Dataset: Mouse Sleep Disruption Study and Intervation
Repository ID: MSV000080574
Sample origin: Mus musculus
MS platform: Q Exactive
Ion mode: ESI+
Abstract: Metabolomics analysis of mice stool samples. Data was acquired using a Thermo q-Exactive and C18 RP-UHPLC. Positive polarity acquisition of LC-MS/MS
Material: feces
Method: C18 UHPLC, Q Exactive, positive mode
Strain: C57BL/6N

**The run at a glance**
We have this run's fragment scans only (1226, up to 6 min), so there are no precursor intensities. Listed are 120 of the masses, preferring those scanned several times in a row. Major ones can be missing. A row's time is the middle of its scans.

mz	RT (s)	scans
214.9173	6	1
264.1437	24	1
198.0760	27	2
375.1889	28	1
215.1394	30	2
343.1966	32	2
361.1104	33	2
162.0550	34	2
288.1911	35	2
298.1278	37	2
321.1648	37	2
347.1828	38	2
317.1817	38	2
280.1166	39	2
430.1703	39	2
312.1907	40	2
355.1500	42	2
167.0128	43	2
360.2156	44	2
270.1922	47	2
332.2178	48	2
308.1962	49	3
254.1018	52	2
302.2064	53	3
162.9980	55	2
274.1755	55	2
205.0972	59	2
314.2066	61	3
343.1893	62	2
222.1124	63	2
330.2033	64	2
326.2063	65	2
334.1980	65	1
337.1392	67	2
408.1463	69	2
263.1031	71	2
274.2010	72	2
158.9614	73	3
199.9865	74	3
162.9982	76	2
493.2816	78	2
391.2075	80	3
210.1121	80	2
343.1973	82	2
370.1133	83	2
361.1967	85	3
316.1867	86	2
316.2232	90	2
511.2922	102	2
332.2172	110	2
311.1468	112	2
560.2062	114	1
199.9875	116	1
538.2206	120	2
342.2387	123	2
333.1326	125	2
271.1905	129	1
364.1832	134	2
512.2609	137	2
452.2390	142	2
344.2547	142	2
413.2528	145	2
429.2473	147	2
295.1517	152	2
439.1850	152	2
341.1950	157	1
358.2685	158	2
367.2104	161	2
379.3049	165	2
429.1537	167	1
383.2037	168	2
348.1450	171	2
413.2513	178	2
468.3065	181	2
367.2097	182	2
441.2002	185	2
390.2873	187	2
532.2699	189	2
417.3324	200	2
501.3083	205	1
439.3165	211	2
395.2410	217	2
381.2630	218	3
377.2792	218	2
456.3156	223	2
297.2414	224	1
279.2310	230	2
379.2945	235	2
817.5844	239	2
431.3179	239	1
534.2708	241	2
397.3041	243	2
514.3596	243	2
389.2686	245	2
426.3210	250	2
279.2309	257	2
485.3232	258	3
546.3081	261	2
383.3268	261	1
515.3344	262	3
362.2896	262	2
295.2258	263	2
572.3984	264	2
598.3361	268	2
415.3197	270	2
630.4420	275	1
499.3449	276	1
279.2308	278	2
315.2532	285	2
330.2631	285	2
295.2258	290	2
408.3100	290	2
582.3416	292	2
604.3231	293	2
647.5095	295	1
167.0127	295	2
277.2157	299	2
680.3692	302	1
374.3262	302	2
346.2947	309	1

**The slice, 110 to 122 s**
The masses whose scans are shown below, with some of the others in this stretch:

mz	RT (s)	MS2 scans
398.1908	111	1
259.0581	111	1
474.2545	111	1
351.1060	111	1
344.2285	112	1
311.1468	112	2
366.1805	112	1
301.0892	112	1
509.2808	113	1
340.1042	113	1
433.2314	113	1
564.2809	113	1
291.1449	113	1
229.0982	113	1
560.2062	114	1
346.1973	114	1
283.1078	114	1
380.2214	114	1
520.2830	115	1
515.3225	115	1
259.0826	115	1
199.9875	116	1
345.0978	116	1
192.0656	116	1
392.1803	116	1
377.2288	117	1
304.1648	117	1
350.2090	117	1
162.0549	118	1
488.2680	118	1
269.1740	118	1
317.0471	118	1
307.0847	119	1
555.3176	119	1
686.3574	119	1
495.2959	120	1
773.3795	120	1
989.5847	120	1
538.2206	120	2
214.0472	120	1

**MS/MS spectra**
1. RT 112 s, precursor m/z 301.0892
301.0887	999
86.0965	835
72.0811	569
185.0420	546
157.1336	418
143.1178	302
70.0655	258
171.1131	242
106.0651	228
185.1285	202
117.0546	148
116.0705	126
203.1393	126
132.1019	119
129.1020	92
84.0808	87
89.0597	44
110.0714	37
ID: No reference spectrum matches. Formula: undetermined. Fragments with one fitting formula: 117.0546 C5H9O3+, 116.0705 C5H10NO2+, 106.0651 C7H8N+, 89.0597 C4H9O2+, 86.0965 C5H12N+, 84.0808 C5H10N+, 72.0811 C4H10N+, 70.0655 C4H8N+. Commonly read as 86.0965 (leucine or isoleucine immonium), 70.0655 (proline immonium), though other structures fit.

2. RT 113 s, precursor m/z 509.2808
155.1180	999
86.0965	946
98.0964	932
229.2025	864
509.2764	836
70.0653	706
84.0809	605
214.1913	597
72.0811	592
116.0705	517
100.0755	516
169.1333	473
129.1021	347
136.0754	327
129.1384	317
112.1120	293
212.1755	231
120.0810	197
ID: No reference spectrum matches. Formula: undetermined. Fragments with one fitting formula: 129.1384 C7H17N2+, 120.0810 C8H10N+, 116.0705 C5H10NO2+, 112.1120 C7H14N+, 98.0964 C6H12N+, 86.0965 C5H12N+, 84.0809 C5H10N+, 72.0811 C4H10N+, 70.0653 C4H8N+. Commonly read as 120.0810 (phenylalanine immonium), 86.0965 (leucine or isoleucine immonium), 84.0809 (lysine or pipecolate immonium), though other structures fit.

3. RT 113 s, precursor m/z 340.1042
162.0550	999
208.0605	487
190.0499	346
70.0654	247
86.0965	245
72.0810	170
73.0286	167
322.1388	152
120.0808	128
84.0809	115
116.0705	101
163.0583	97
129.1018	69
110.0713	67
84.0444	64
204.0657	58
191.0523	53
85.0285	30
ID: C15H18NO8+; most likely C15H17NO8 as [M+H]+. No structure assigned. Estimated probability 0.97.
Peak assignments: 70.0654 C4H8N+; 72.0810 C4H10N+; 73.0286 C3H5O2+; 84.0444 C4H6NO+; 84.0809 C5H10N+; 86.0965 C5H12N+; 116.0705 C5H10NO2+; 120.0808 C8H10N+; 162.0550 C9H8NO2+; 190.0499 C10H8NO3+; 204.0657 C11H10NO3+; 208.0605 C10H10NO4+

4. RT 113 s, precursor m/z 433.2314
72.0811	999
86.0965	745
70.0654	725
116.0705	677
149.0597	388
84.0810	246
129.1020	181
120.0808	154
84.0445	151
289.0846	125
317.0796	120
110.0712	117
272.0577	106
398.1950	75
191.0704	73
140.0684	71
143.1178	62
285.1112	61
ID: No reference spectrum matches. Formula: undetermined. Fragments with one fitting formula: 120.0808 C8H10N+, 116.0705 C5H10NO2+, 86.0965 C5H12N+, 84.0810 C5H10N+, 84.0445 C4H6NO+, 72.0811 C4H10N+, 70.0654 C4H8N+. Commonly read as 120.0808 (phenylalanine immonium), 86.0965 (leucine or isoleucine immonium), 84.0810 (lysine or pipecolate immonium), though other structures fit.

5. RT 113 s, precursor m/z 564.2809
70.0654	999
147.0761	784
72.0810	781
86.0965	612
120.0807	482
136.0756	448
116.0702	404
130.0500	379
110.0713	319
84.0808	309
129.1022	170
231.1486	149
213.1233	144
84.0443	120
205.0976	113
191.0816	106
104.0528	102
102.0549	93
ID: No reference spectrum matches. Formula: undetermined. Fragments with one fitting formula: 147.0761 C5H11N2O3+, 130.0500 C5H8NO3+, 120.0807 C8H10N+, 116.0702 C5H10NO2+, 102.0549 C4H8NO2+, 86.0965 C5H12N+, 84.0808 C5H10N+, 84.0443 C4H6NO+, 72.0810 C4H10N+, 70.0654 C4H8N+. Commonly read as 120.0807 (phenylalanine immonium), 86.0965 (leucine or isoleucine immonium), 84.0808 (lysine or pipecolate immonium), though other structures fit.

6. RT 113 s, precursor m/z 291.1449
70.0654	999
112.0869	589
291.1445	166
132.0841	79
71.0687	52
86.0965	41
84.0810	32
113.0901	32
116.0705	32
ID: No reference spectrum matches. Ranked ion formulas (unconfirmed): C14H19N4O3+, score 0.76. Top candidate: [M+H]+ of C14H18N4O3. Under C14H19N4O3+: peaks explained: 112.0869 C5H10N3+, 86.0965 C5H12N+, 70.0654 C4H8N+.

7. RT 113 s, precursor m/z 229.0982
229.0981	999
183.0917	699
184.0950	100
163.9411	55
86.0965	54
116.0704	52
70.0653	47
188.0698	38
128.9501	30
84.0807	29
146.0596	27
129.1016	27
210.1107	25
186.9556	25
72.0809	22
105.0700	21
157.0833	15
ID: Best ion formula, uncertain: C13H13N2O2+. Estimated probability 0.76.
Ranked candidates for C13H12N2O2 [M+H]+: CC1=NC(C(=O)O)Cc2c1[nH]c1ccccc21: 0.32; none of these: 0.68
Peak assignments: 70.0653 C4H8N+; 183.0917 C12H11N2+; 188.0698 C11H10NO2+; 229.0981 precursor

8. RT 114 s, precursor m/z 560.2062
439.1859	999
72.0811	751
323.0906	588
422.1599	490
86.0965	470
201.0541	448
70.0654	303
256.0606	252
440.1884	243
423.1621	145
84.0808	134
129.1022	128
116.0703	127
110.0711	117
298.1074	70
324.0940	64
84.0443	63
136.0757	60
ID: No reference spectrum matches. Formula: undetermined. Fragments with one fitting formula: 116.0703 C5H10NO2+, 86.0965 C5H12N+, 84.0808 C5H10N+, 84.0443 C4H6NO+, 72.0811 C4H10N+, 70.0654 C4H8N+. Commonly read as 86.0965 (leucine or isoleucine immonium), 70.0654 (proline immonium), though other structures fit.

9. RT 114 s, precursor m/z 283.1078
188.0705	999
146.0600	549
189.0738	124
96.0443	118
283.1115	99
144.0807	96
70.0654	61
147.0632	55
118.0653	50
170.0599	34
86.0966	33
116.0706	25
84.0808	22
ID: Ion formula C16H15N2O3+; adduct and structure open. Estimated probability 0.94.
Ranked candidates for C16H15N2O3 [M]+: O=C(O)C(Cc1c[nH]c2ccccc12)[n+]1cccc(O)c1 (in silico): 0.23; none of these: 0.77
Peak assignments: 70.0654 C4H8N+; 96.0443 C5H6NO+; 118.0653 C8H8N+; 144.0807 C10H10N+; 146.0600 C9H8NO+; 188.0705 C11H10NO2+

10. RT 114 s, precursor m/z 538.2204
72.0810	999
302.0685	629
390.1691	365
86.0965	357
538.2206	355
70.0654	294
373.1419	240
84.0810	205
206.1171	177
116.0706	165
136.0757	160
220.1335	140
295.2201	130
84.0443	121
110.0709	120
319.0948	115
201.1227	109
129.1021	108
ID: C25H36N3O8S+; most likely C25H35N3O8S as [M+H]+. No structure assigned. A better scan would help confirm this. Estimated probability 0.86.
Peak assignments: 70.0654 C4H8N+; 72.0810 C4H10N+; 84.0443 C4H6NO+; 84.0810 C5H10N+; 86.0965 C5H12N+; 110.0709 C5H8N3+; 116.0706 C5H10NO2+; 129.1021 C6H13N2O+; 136.0757 C8H10NO+; 201.1227 C9H17N2O3+; 206.1171 C12H16NO2+; 220.1335 C13H18NO2+; 295.2201 C17H31N2S+; 302.0685 C12H16NO6S+; 319.0948 C12H19N2O6S+; 538.2206 precursor

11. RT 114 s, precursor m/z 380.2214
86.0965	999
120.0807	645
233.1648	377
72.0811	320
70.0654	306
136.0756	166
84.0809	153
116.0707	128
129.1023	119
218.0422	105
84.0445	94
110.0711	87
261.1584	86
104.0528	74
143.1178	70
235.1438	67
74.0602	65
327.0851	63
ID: C19H30N3O5+; most likely C19H29N3O5 as [M+H]+. No structure assigned. Estimated probability 0.98.
Ranked candidates for C19H29N3O5 [M+H]+: Ile-Phe-Thr, CCC(C)C(N)C(=O)NC(Cc1ccccc1)C(=O)NC(C(=O)O)C(C)O: 0.11; Leu-Phe-Thr, CC(C)CC(N)C(=O)NC(Cc1ccccc1)C(=O)NC(C(=O)O)C(C)O: 0.10; none of these: 0.79
Peak assignments: 70.0654 C4H8N+; 72.0811 C4H10N+; 74.0602 C3H8NO+; 84.0445 C4H6NO+; 84.0809 C5H10N+; 86.0965 C5H12N+; 110.0711 C5H8N3+; 116.0707 C5H10NO2+; 120.0807 C8H10N+; 129.1023 C6H13N2O+; 136.0756 C8H10NO+; 143.1178 C7H15N2O+; 233.1648 C14H21N2O+; 235.1438 C13H19N2O2+; 261.1584 C15H21N2O2+

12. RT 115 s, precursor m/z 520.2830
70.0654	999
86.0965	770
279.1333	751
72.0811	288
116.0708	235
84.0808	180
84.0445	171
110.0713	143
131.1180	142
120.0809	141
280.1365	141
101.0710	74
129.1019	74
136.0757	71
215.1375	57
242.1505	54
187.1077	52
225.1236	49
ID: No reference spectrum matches. Formula: undetermined. Fragments with one fitting formula: 120.0809 C8H10N+, 116.0708 C5H10NO2+, 101.0710 C4H9N2O+, 86.0965 C5H12N+, 84.0808 C5H10N+, 84.0445 C4H6NO+, 72.0811 C4H10N+, 70.0654 C4H8N+. Commonly read as 86.0965 (leucine or isoleucine immonium), 84.0808 (lysine or pipecolate immonium), 84.0445 (glutamate or glutamine fragment), though other structures fit.

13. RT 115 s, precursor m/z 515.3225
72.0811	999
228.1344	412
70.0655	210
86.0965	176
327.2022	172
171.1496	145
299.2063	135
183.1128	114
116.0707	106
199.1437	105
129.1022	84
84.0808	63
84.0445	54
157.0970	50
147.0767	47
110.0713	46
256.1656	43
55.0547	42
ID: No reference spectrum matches. Formula: undetermined. Fragments with one fitting formula: 116.0707 C5H10NO2+, 86.0965 C5H12N+, 84.0808 C5H10N+, 84.0445 C4H6NO+, 72.0811 C4H10N+, 70.0655 C4H8N+. Commonly read as 86.0965 (leucine or isoleucine immonium), 70.0655 (proline immonium), though other structures fit.

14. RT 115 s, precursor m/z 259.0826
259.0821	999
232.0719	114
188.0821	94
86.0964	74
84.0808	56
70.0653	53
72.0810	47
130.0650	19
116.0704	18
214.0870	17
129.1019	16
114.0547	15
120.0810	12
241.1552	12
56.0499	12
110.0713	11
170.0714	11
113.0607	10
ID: C12H11N4O3+; most likely C12H10N4O3 as [M+H]+. No structure assigned.

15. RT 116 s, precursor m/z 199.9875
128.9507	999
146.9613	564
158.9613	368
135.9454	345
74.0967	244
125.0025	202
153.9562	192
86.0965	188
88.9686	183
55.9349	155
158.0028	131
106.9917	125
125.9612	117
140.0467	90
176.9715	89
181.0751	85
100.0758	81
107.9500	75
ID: Likely inorganic or metal-containing ion. Estimated probability 0.80.

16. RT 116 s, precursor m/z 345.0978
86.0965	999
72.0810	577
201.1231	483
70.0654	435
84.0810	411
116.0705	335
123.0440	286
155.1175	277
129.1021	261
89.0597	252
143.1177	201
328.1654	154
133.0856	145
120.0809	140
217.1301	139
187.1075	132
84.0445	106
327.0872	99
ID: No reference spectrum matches. Formula: undetermined. Fragments with one fitting formula: 120.0809 C8H10N+, 116.0705 C5H10NO2+, 89.0597 C4H9O2+, 86.0965 C5H12N+, 84.0810 C5H10N+, 84.0445 C4H6NO+, 72.0810 C4H10N+, 70.0654 C4H8N+. Commonly read as 89.0597 (polyethylene glycol unit), 86.0965 (leucine or isoleucine immonium), 84.0810 (lysine or pipecolate immonium), though other structures fit.

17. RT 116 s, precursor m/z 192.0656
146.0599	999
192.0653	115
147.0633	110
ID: Tentatively 5-hydroxyindole-3-acetic acid, O=C(O)Cc1c[nH]c2ccc(O)cc12 (C10H9NO3, [M+H]+). Estimated probability 0.52.
Ranked candidates for C10H9NO3 [M+H]+: 5-hydroxyindole-3-acetic acid, O=C(O)Cc1c[nH]c2ccc(O)cc12: 0.52; (2-oxo-2,3-dihydro-1H-indol-3-yl)acetic acid, O=C(O)CC1C(O)=Nc2ccccc21: 0.04; none of these: 0.44
Peak assignments: 146.0599 C9H8NO+; 192.0653 precursor

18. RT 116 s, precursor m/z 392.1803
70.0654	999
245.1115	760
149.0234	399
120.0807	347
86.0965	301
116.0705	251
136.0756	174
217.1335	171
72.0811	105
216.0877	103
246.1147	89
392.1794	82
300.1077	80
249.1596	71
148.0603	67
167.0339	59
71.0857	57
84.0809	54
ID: Best ion formula, uncertain: C19H26N3O6+. Another ion of the same compound would help confirm this. Estimated probability 0.60.
Peak assignments: 70.0654 C4H8N+; 71.0857 C5H11+; 72.0811 C4H10N+; 84.0809 C5H10N+; 86.0965 C5H12N+; 116.0705 C5H10NO2+; 120.0807 C8H10N+; 136.0756 C8H10NO+; 148.0603 C5H10NO4+; 149.0234 C8H5O3+; 167.0339 C8H7O4+; 216.0877 C9H14NO5+; 217.1335 C13H17N2O+; 245.1115 C10H17N2O5+; 249.1596 C14H21N2O2+; 392.1794 precursor

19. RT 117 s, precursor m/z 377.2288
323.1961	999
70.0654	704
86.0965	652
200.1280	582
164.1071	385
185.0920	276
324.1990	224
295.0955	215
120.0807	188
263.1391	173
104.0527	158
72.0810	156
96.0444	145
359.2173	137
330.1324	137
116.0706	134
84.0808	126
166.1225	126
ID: C17H33N2O7+; most likely C17H32N2O7 as [M+H]+. No structure assigned. Estimated probability 0.86.
Peak assignments: 70.0654 C4H8N+; 72.0810 C4H10N+; 84.0808 C5H10N+; 86.0965 C5H12N+; 96.0444 C5H6NO+; 116.0706 C5H10NO2+; 120.0807 C8H10N+; 164.1071 C10H14NO+; 166.1225 C10H16NO+; 185.0920 C8H13N2O3+; 200.1280 C10H18NO3+; 263.1391 C14H19N2O3+; 323.1961 C17H27N2O4+; 359.2173 C17H31N2O6+

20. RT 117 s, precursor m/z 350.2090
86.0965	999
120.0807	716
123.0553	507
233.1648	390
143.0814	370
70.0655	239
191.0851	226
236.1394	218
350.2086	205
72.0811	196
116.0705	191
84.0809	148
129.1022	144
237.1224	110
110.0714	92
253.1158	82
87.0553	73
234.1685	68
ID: [M+H]+ of C18H27N3O4; a weak lead is Leu-Ala-Phe, CC(C)CC(N)C(=O)NC(C)C(=O)NC(Cc1ccccc1)C(=O)O or something close to it. Estimated probability 0.52. Class: Polypeptides.
Peak assignments: 70.0655 C4H8N+; 72.0811 C4H10N+; 84.0809 C5H10N+; 86.0965 C5H12N+; 87.0553 C3H7N2O+; 110.0714 C5H8N3+; 116.0705 C5H10NO2+; 120.0807 C8H10N+; 123.0553 C6H7N2O+; 129.1022 C6H13N2O+; 143.0814 C6H11N2O2+; 191.0851 C15H11+; 233.1648 C14H21N2O+; 236.1394 C12H18N3O2+; 237.1224 C12H17N2O3+; 350.2086 precursor

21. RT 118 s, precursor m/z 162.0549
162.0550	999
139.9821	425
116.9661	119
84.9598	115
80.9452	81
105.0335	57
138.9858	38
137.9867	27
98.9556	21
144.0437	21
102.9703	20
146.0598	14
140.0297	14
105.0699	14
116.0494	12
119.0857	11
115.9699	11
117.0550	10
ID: Likely magnesium adduct ion: MgC3H12N3OS+. Estimated probability 0.56.

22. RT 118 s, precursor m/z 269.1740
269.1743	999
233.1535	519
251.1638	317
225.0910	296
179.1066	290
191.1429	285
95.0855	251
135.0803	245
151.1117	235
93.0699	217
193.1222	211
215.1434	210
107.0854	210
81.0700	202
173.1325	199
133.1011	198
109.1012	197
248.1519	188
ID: C15H25O4+; most likely C15H24O4 as [M+H]+. No structure assigned. Estimated probability 0.87.
Peak assignments: 81.0700 C6H9+; 93.0699 C7H9+; 95.0855 C7H11+; 107.0854 C8H11+; 109.1012 C8H13+; 133.1011 C10H13+; 135.0803 C9H11O+; 151.1117 C10H15O+; 173.1325 C13H17+; 179.1066 C11H15O2+; 191.1429 C13H19O+; 193.1222 C12H17O2+; 215.1434 C15H19O+; 233.1535 C15H21O2+; 251.1638 C15H23O3+; 269.1743 precursor

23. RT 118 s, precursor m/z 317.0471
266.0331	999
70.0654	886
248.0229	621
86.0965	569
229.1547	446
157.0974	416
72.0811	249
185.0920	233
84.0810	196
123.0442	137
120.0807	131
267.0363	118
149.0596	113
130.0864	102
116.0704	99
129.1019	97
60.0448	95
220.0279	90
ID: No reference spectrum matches. Formula: undetermined. Fragments with one fitting formula: 116.0704 C5H10NO2+, 86.0965 C5H12N+, 84.0810 C5H10N+, 72.0811 C4H10N+, 70.0654 C4H8N+, 60.0448 C2H6NO+. Commonly read as 86.0965 (leucine or isoleucine immonium), 84.0810 (lysine or pipecolate immonium), 70.0654 (proline immonium), though other structures fit.

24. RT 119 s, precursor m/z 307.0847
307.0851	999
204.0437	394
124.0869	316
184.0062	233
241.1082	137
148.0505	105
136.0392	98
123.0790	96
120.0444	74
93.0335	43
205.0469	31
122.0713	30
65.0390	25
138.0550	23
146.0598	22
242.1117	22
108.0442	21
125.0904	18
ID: [M+H]+ of C13H14N4O3S, probably Cc1cc(C)nc(NS(=O)(=O)c2ccc(NC=O)cc2)n1. Estimated probability 0.73. Class: Benzene and substituted derivatives.
Ranked candidates for C13H14N4O3S [M+H]+: Cc1cc(C)nc(NS(=O)(=O)c2ccc(NC=O)cc2)n1: 0.73; none of these: 0.27
Peak assignments: 65.0390 C5H5+; 93.0335 C6H5O+; 108.0442 C6H6NO+; 120.0444 C7H6NO+ (piece *c1ccc(NC=O)cc1); 122.0713 C6H8N3+ (piece *Nc1nc(C)cc(C)n1); 123.0790 C6H9N3+•; 124.0869 C6H10N3+ (piece *Nc1nc(C)cc(C)n1); 136.0392 C7H6NO2+; 138.0550 C7H8NO2+; 146.0598 C9H8NO+; 148.0505 C7H6N3O+; 184.0062 C7H6NO3S+ (piece *S(=O)(=O)c1ccc(NC=O)cc1); 204.0437 C6H10N3O3S+; 241.1082 C13H13N4O+; 307.0851 precursor

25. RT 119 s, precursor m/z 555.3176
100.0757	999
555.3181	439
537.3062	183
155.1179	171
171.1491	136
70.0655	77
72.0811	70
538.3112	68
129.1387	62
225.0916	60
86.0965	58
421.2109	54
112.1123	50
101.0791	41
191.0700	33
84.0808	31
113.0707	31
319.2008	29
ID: C30H43N4O6+; most likely C30H42N4O6 as [M+H]+. No structure assigned. A better scan would help confirm this. Estimated probability 0.88.
Peak assignments: 70.0655 C4H8N+; 72.0811 C4H10N+; 86.0965 C5H12N+; 100.0757 C5H10NO+; 112.1123 C7H14N+; 129.1387 C7H17N2+; 155.1179 C8H15N2O+; 171.1491 C9H19N2O+; 225.0916 C15H13O2+; 537.3062 C30H41N4O5+; 555.3181 precursor

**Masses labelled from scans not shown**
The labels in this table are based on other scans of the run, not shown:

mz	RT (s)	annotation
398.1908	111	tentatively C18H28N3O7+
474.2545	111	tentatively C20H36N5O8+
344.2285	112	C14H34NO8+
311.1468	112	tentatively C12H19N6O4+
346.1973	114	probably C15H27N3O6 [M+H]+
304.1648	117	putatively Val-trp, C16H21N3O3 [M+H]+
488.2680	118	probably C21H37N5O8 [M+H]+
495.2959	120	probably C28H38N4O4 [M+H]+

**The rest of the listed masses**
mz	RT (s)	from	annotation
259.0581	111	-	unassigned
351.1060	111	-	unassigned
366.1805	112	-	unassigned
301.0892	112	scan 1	unassigned
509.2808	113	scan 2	unassigned
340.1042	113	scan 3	probably C15H17NO8 [M+H]+
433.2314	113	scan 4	unassigned
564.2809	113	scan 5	unassigned
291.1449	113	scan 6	unassigned
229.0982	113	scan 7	tentatively C13H13N2O2+
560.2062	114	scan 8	unassigned
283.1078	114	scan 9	C16H15N2O3+
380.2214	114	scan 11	probably C19H29N3O5 [M+H]+
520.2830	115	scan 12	unassigned
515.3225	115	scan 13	unassigned
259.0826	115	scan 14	probably C12H10N4O3 [M+H]+
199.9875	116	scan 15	probably an inorganic or metal-containing ion
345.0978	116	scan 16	unassigned
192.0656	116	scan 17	tentatively 5-hydroxyindole-3-acetic acid, C10H9NO3 [M+H]+
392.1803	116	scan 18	tentatively C19H26N3O6+
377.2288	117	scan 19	probably C17H32N2O7 [M+H]+
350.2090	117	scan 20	tentatively Leu-Ala-Phe or an isomer, C18H27N3O4 [M+H]+
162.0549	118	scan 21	probably a magnesium adduct ion
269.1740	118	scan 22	probably C15H24O4 [M+H]+
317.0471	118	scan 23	unassigned
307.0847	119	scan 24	likely Cc1cc(C)nc(NS(=O)(=O)c2ccc(NC=O)cc2)n1, C13H14N4O3S [M+H]+
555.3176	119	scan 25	probably C30H42N4O6 [M+H]+
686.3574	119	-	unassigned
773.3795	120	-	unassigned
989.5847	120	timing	probably [2M+H]+ of the molecule that gives 495.2959 (C28H38N4O4)
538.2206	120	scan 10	probably C25H35N3O8S [M+H]+
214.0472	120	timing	probably [M+Na]+ of the molecule that gives 192.0656 (tentatively 5-hydroxyindole-3-acetic acid)

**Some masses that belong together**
- At 116 s, 2 masses probably come from one molecule, tentatively 5-hydroxyindole-3-acetic acid (C10H9NO3): 192.0656 [M+H]+ and 214.0472 [M+Na]+.
- At 120 s, 2 masses probably come from one molecule, C28H38N4O4: 495.2959 [M+H]+ and 989.5847 [2M+H]+.